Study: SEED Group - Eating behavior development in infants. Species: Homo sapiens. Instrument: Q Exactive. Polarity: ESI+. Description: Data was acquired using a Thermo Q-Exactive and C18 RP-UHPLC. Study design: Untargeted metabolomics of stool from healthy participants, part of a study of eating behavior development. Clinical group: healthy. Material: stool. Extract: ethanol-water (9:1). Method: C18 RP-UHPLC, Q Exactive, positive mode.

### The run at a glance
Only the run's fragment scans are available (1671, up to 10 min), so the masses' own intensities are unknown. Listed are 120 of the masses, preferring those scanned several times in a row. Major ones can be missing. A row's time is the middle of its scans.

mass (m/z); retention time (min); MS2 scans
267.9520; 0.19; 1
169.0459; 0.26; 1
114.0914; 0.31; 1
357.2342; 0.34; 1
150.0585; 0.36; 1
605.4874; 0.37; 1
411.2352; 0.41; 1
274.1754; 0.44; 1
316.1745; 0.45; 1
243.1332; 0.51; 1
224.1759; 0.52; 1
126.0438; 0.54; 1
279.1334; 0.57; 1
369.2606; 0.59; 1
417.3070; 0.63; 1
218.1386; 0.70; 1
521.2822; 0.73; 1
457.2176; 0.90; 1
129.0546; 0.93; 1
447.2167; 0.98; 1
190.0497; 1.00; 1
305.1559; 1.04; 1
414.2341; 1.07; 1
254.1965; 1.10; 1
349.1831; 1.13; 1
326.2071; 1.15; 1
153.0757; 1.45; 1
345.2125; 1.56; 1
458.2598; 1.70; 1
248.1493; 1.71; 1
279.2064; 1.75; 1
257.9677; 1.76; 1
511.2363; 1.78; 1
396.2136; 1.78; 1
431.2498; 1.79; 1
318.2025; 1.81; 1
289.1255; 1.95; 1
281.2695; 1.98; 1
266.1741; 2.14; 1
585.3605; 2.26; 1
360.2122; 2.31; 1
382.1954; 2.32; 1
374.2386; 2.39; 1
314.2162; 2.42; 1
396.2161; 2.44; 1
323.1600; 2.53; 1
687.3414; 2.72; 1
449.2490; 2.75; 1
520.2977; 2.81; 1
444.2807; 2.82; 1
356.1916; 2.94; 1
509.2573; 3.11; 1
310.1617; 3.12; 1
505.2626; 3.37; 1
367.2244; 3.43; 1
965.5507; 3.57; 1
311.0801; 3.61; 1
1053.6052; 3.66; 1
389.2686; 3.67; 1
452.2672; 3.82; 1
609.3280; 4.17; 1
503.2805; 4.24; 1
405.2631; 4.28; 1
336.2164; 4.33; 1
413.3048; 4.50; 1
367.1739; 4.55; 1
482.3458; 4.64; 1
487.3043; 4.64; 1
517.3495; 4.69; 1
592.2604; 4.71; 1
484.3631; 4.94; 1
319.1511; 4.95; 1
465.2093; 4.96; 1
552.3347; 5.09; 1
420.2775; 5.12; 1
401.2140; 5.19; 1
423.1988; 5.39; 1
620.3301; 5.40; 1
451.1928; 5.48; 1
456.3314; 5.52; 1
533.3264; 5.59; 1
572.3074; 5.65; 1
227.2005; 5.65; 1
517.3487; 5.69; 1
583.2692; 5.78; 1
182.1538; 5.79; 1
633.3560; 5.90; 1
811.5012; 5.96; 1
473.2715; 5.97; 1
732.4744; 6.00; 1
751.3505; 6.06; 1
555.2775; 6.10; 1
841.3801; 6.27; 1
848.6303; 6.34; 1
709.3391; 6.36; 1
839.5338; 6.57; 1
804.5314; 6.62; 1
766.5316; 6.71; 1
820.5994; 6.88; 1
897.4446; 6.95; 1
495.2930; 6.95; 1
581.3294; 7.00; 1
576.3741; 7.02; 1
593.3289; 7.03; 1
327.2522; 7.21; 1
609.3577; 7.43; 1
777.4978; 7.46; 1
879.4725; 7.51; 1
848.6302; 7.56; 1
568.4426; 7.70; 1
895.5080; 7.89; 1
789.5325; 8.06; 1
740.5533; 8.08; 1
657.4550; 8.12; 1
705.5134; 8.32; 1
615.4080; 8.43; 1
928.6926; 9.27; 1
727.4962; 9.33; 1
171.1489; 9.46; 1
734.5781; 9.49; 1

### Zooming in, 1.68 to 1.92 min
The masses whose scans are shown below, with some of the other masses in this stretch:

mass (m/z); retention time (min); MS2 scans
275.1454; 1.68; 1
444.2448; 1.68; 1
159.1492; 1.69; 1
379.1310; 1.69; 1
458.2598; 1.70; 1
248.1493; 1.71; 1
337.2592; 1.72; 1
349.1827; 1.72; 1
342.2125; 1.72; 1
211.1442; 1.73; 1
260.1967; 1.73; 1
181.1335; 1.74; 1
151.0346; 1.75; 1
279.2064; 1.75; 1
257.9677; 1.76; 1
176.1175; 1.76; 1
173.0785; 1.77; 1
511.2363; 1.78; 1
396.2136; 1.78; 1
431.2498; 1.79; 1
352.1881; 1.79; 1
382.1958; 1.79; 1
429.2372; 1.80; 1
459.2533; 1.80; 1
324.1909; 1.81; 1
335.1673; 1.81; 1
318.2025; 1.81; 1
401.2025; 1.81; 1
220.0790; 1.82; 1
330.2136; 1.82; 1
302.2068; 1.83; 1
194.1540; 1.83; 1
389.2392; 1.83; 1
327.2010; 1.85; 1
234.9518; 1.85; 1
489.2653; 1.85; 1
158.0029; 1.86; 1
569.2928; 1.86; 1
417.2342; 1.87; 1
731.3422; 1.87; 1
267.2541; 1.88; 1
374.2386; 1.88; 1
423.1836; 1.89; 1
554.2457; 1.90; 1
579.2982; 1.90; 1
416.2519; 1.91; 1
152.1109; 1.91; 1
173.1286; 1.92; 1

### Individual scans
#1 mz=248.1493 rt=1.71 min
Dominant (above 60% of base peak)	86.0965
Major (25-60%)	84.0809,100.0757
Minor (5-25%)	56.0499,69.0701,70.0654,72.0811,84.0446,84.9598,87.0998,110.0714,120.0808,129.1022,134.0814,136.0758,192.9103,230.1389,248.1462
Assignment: Mass differences fit H2O to 230.1389, C6H10O5 to 86.0965. Best ion formula, uncertain: C11H22NO5+. Confidence 0.80.

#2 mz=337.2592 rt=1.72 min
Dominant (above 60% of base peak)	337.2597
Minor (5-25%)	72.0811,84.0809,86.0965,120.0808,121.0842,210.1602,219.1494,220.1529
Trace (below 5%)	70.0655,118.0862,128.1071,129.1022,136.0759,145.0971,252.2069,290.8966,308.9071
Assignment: Best ion formula, uncertain: C18H33N4O2+. A better scan would help confirm this. Confidence 0.67.

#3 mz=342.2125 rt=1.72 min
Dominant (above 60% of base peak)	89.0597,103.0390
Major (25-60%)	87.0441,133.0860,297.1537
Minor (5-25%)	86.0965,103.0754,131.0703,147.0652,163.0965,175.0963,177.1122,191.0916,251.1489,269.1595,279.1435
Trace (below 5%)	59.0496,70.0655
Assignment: Mass differences fit C2H7N to 297.1537, C3H9NO2 to 251.1489. Ion C14H32NO8+, likely [M+NH4]+ of C14H28O8; structure open. Confidence 0.79.

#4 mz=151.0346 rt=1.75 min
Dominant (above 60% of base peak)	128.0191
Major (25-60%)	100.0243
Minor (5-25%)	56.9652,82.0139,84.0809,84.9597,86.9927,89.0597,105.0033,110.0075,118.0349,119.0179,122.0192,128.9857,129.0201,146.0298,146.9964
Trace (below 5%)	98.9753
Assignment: Probably not a sample metabolite as such: magnesium adduct ion, MgC5H7N2O2+. Confidence 0.79.

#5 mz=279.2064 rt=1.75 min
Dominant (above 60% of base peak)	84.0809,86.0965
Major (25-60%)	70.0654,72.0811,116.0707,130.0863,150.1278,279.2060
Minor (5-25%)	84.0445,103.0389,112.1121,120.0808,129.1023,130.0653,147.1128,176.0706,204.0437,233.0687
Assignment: Best ion formula, uncertain: C16H27N2O2+. Confidence 0.78.

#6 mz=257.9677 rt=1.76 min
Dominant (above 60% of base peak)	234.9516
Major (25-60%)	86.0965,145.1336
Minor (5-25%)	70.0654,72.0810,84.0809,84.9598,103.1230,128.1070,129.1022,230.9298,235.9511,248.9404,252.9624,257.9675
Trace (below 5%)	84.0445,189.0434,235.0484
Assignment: No confident formula. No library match.

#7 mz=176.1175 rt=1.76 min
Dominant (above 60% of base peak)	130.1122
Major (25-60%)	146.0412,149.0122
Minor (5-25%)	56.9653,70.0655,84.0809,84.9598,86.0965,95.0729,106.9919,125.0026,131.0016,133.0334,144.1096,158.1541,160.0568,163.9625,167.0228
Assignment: Mass differences fit CH2O2 to 130.1122. Small ions: 86.0965 C5H12N+, 84.0809 C5H10N+, 70.0655 C4H8N+. Often a marker: 84.0809 (lysine or pipecolate immonium); isomers are possible. No confident formula. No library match.

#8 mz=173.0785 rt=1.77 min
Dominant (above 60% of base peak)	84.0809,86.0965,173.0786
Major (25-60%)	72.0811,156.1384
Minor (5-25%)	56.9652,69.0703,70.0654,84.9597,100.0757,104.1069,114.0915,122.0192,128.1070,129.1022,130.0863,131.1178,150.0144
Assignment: Small ions: 70.0654 C4H8N+. No confident formula. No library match.

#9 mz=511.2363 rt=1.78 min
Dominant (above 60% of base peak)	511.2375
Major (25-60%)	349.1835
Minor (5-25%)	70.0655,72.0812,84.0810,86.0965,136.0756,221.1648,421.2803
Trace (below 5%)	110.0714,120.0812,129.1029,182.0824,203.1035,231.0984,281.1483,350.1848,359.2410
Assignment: Mass differences fit C6H10O5 to 349.1835. Small ions: 129.1029 C6H13N2O+, 86.0965 C5H12N+, 84.0810 C5H10N+, 72.0812 C4H10N+, 70.0655 C4H8N+. Often a marker: 86.0965 (leucine or isoleucine immonium), 84.0810 (lysine or pipecolate immonium), 70.0655 (proline immonium); isomers are possible. No confident formula. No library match.

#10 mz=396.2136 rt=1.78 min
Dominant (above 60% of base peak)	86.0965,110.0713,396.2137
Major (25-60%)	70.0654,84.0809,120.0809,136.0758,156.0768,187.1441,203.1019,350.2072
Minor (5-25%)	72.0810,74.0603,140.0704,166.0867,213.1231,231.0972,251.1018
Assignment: Mass differences fit CH2O2 to 350.2072. Ion C19H30N3O6+, likely [M+H]+ of C19H29N3O6; structure open. Confidence 0.93.
Possible structures for C19H29N3O6 [M+H]+ (probability): Leu-Thr-Tyr, CC(C)CC(N)C(=O)NC(C(=O)NC(Cc1ccc(O)cc1)C(=O)O)C(C)O 8%; Thr-Leu-Tyr, CC(C)CC(NC(=O)C(N)C(C)O)C(=O)NC(Cc1ccc(O)cc1)C(=O)O 3%; other 89%

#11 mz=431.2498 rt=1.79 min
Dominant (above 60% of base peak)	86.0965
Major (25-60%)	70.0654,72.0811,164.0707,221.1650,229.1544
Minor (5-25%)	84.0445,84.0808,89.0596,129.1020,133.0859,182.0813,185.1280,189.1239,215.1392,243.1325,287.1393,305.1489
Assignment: Ion C19H35N4O7+, likely [M+H]+ of C19H34N4O7; structure open. A better scan would help confirm this. Confidence 0.83.

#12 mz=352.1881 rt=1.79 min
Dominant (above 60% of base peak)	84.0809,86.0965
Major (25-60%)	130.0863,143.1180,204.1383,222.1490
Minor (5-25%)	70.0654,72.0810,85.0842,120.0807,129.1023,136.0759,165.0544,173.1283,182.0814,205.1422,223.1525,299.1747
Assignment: Ion C17H26N3O5+, likely [M+H]+ of C17H25N3O5; structure open. A better scan would help confirm this. Confidence 0.86.
Possible structures for C17H25N3O5 [M+H]+ (probability): Gly-Leu-Tyr, CC(C)CC(NC(=O)CN)C(=O)NC(Cc1ccc(O)cc1)C(=O)O 6%; Gly-Ile-Tyr, CCC(C)C(NC(=O)CN)C(=O)NC(Cc1ccc(O)cc1)C(=O)O 5%; Ile-Gly-Tyr, CCC(C)C(N)C(=O)NCC(=O)NC(Cc1ccc(O)cc1)C(=O)O 5%; Leu-Gly-Tyr, CC(C)CC(N)C(=O)NCC(=O)NC(Cc1ccc(O)cc1)C(=O)O 4%; other 80%

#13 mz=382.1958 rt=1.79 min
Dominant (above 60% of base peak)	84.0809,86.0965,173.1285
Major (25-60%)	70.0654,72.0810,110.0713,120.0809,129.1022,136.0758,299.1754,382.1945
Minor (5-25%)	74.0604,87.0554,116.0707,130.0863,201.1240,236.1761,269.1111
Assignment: Ion C18H28N3O6+, likely [M+H]+ of C18H27N3O6; structure open. Confidence 0.95.

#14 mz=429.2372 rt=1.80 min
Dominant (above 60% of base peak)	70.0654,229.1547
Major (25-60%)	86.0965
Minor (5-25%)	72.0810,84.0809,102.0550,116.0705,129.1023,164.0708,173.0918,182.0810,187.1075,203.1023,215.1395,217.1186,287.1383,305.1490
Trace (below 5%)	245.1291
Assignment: Best ion formula, uncertain: C19H33N4O7+. Confidence 0.78.

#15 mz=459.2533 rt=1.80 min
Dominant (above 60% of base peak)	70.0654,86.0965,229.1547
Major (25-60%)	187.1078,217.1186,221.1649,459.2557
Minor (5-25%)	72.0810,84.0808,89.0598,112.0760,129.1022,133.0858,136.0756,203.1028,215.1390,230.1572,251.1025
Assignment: Small ions: 89.0598 C4H9O2+, 86.0965 C5H12N+, 84.0808 C5H10N+, 72.0810 C4H10N+, 70.0654 C4H8N+. Often a marker: 89.0598 (polyethylene glycol unit), 86.0965 (leucine or isoleucine immonium), 84.0808 (lysine or pipecolate immonium); isomers are possible. Ranked ion formulas (unconfirmed): C22H39N2O6S+ 0.09. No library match.

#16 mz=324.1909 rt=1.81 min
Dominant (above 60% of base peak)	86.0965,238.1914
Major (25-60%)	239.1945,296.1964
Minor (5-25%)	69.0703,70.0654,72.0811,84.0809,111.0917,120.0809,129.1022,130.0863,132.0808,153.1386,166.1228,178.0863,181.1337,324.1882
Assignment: Mass differences fit CO to 296.1964, C3H2O3 to 238.1914. Ion C14H27N3NaO4+, likely [M+Na]+ of C14H27N3O4; structure open. This ion alone may not settle the call. Confidence 0.79.

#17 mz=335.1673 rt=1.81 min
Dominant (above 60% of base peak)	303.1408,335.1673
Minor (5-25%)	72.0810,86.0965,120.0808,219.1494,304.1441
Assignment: Mass differences fit CH4O to 303.1408. Small ions: 120.0808 C8H10N+, 86.0965 C5H12N+, 72.0810 C4H10N+. Often a marker: 120.0808 (phenylalanine immonium); isomers are possible. No confident formula. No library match.

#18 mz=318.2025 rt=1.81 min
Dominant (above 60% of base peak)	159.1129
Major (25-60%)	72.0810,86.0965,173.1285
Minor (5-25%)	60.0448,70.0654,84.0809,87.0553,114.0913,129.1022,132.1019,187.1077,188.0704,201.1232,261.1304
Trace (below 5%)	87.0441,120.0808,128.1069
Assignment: Ion C14H28N3O5+, likely [M+H]+ of C14H27N3O5; structure open. Confidence 0.98. Class: Carboxylic acids and derivatives.
Possible structures for C14H27N3O5 [M+H]+ (probability): Ser-Val-Ile, CCC(C)C(NC(=O)C(NC(=O)C(N)CO)C(C)C)C(=O)O 20%; Ser-Val-Leu, CC(C)CC(NC(=O)C(NC(=O)C(N)CO)C(C)C)C(=O)O 15%; Ser-Leu-Val, CC(C)CC(NC(=O)C(N)CO)C(=O)NC(C(=O)O)C(C)C 7%; other 58%

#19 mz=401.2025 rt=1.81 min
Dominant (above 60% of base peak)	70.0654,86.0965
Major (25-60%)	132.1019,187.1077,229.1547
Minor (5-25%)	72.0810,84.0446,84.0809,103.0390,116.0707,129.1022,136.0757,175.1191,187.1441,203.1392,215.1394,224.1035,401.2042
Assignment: Best ion formula, uncertain: C17H29N4O7+. Confidence 0.67.

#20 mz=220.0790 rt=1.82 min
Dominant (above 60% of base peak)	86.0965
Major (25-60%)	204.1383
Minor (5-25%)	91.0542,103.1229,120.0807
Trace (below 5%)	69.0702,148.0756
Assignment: Small ions: 120.0807 C8H10N+, 91.0542 C7H7+. Often a marker: 91.0542 (benzyl or tropylium); isomers are possible. No confident formula. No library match.

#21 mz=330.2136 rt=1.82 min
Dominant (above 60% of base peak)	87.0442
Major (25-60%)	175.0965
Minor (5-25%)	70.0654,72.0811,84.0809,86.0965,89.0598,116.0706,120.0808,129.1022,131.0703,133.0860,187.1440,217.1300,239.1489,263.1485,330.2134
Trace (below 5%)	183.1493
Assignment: Best ion formula, uncertain: C13H32NO8+. This ion alone may not settle the call. Confidence 0.72.

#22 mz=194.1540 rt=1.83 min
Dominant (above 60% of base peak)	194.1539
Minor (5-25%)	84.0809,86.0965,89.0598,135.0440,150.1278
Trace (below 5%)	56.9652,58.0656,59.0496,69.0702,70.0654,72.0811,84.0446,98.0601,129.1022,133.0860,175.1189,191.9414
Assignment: Best ion formula, uncertain: C12H20NO+. Confidence 0.81.

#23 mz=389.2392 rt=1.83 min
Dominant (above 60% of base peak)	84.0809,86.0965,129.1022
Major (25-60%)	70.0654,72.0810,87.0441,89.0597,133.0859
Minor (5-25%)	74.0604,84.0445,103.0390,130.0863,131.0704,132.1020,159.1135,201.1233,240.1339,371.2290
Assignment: Mass differences fit H2O to 371.2290. Small ions: 89.0597 C4H9O2+, 87.0441 C4H7O2+, 86.0965 C5H12N+, 84.0809 C5H10N+, 72.0810 C4H10N+. Often a marker: 89.0597 (polyethylene glycol unit), 86.0965 (leucine or isoleucine immonium), 84.0809 (lysine or pipecolate immonium); isomers are possible. Ranked ion formulas (unconfirmed): C17H33N4O6+ 0.47. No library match. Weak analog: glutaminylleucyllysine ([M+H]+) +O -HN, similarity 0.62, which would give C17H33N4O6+.

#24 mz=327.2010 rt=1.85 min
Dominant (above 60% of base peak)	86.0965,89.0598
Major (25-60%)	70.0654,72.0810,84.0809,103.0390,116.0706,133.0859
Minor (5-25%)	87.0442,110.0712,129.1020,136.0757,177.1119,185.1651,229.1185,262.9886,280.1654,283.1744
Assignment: Small ions: 116.0706 C5H10NO2+, 89.0598 C4H9O2+, 86.0965 C5H12N+, 84.0809 C5H10N+, 70.0654 C4H8N+. Often a marker: 89.0598 (polyethylene glycol unit), 86.0965 (leucine or isoleucine immonium), 84.0809 (lysine or pipecolate immonium); isomers are possible. No confident formula. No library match.

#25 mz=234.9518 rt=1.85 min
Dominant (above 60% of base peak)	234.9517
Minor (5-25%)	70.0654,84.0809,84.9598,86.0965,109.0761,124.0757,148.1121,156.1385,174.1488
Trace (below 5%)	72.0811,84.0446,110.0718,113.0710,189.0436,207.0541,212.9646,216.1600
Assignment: No confident formula. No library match.

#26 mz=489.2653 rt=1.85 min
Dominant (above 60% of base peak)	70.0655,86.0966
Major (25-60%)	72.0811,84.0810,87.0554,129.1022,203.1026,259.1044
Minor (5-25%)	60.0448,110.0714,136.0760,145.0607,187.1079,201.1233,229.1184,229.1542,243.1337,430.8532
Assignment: Small ions: 87.0554 C3H7N2O+, 86.0966 C5H12N+, 84.0810 C5H10N+, 72.0811 C4H10N+, 70.0655 C4H8N+. Often a marker: 86.0966 (leucine or isoleucine immonium), 84.0810 (lysine or pipecolate immonium), 70.0655 (proline immonium); isomers are possible. No confident formula. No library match.

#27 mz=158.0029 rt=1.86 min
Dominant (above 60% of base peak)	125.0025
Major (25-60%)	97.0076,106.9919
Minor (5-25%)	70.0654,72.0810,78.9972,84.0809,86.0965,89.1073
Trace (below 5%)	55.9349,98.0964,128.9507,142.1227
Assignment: No confident formula. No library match.

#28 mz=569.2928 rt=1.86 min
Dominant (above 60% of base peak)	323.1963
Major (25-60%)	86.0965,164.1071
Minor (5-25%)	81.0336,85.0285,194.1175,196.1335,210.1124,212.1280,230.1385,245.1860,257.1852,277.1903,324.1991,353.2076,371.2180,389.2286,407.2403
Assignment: Mass differences fit C6H12O6 to 389.2286, C12H20O10 to 245.1860. Small ions: 86.0965 C5H12N+, 85.0285 C4H5O2+. Often a marker: 86.0965 (leucine or isoleucine immonium); isomers are possible. No confident formula. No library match.

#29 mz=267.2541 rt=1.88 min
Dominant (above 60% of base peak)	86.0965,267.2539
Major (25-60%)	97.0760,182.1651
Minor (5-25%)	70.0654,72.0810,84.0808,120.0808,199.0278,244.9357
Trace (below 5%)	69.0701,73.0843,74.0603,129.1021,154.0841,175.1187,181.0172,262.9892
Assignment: Ion C15H31N4+, likely [M+H]+ of C15H30N4; structure open. Confidence 0.73.

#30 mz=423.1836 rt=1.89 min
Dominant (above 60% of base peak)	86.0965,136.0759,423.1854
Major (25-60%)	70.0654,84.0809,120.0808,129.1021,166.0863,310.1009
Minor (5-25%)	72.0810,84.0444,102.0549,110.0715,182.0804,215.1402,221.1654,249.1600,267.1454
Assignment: Small ions: 136.0759 C8H10NO+, 120.0808 C8H10N+, 86.0965 C5H12N+, 84.0809 C5H10N+, 70.0654 C4H8N+. Often a marker: 136.0759 (tyrosine immonium), 120.0808 (phenylalanine immonium), 86.0965 (leucine or isoleucine immonium); isomers are possible. No confident formula. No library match.

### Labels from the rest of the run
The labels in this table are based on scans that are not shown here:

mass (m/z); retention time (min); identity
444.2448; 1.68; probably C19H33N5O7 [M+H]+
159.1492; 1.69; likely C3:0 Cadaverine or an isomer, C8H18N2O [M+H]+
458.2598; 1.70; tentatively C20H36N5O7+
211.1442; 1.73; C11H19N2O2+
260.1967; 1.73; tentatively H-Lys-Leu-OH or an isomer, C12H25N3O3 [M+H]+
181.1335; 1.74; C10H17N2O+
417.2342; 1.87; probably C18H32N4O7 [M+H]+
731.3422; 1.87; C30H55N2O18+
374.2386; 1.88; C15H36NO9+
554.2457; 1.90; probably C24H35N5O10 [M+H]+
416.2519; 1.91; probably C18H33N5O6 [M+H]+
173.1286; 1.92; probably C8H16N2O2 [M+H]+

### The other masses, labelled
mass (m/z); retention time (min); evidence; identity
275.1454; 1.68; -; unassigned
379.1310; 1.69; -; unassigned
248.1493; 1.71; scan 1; tentatively C11H22NO5+
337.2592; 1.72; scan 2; tentatively C18H33N4O2+
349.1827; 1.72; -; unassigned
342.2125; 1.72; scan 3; probably C14H28O8 [M+NH4]+
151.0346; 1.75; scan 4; probably a magnesium adduct ion
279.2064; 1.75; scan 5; tentatively C16H27N2O2+
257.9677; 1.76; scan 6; unassigned
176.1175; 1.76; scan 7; unassigned
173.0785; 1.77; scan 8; unassigned
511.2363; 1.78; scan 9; unassigned
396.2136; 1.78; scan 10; probably C19H29N3O6 [M+H]+
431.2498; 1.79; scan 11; probably C19H34N4O7 [M+H]+
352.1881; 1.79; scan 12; probably C17H25N3O5 [M+H]+
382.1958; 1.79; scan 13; probably C18H27N3O6 [M+H]+
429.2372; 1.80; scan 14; tentatively C19H33N4O7+
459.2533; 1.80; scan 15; unassigned
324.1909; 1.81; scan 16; probably C14H27N3O4 [M+Na]+
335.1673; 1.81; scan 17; unassigned
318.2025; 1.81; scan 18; probably C14H27N3O5 [M+H]+
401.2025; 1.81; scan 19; tentatively C17H29N4O7+
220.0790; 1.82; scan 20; unassigned
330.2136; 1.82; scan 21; tentatively C13H32NO8+
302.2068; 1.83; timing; probably [M+H]+ of the molecule that gives 324.1909 (C14H27N3O4)
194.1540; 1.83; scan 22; tentatively C12H20NO+
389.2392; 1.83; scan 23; unassigned
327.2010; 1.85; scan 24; unassigned
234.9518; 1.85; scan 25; unassigned
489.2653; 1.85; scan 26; unassigned
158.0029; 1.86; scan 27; unassigned
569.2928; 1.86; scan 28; unassigned
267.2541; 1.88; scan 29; probably C15H30N4 [M+H]+
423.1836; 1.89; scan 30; unassigned
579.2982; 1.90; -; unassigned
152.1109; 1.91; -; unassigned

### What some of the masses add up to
- At 1.81 min, 2 masses probably come from one molecule, C14H27N3O4: 324.1909 [M+Na]+ and 302.2068 [M+H]+.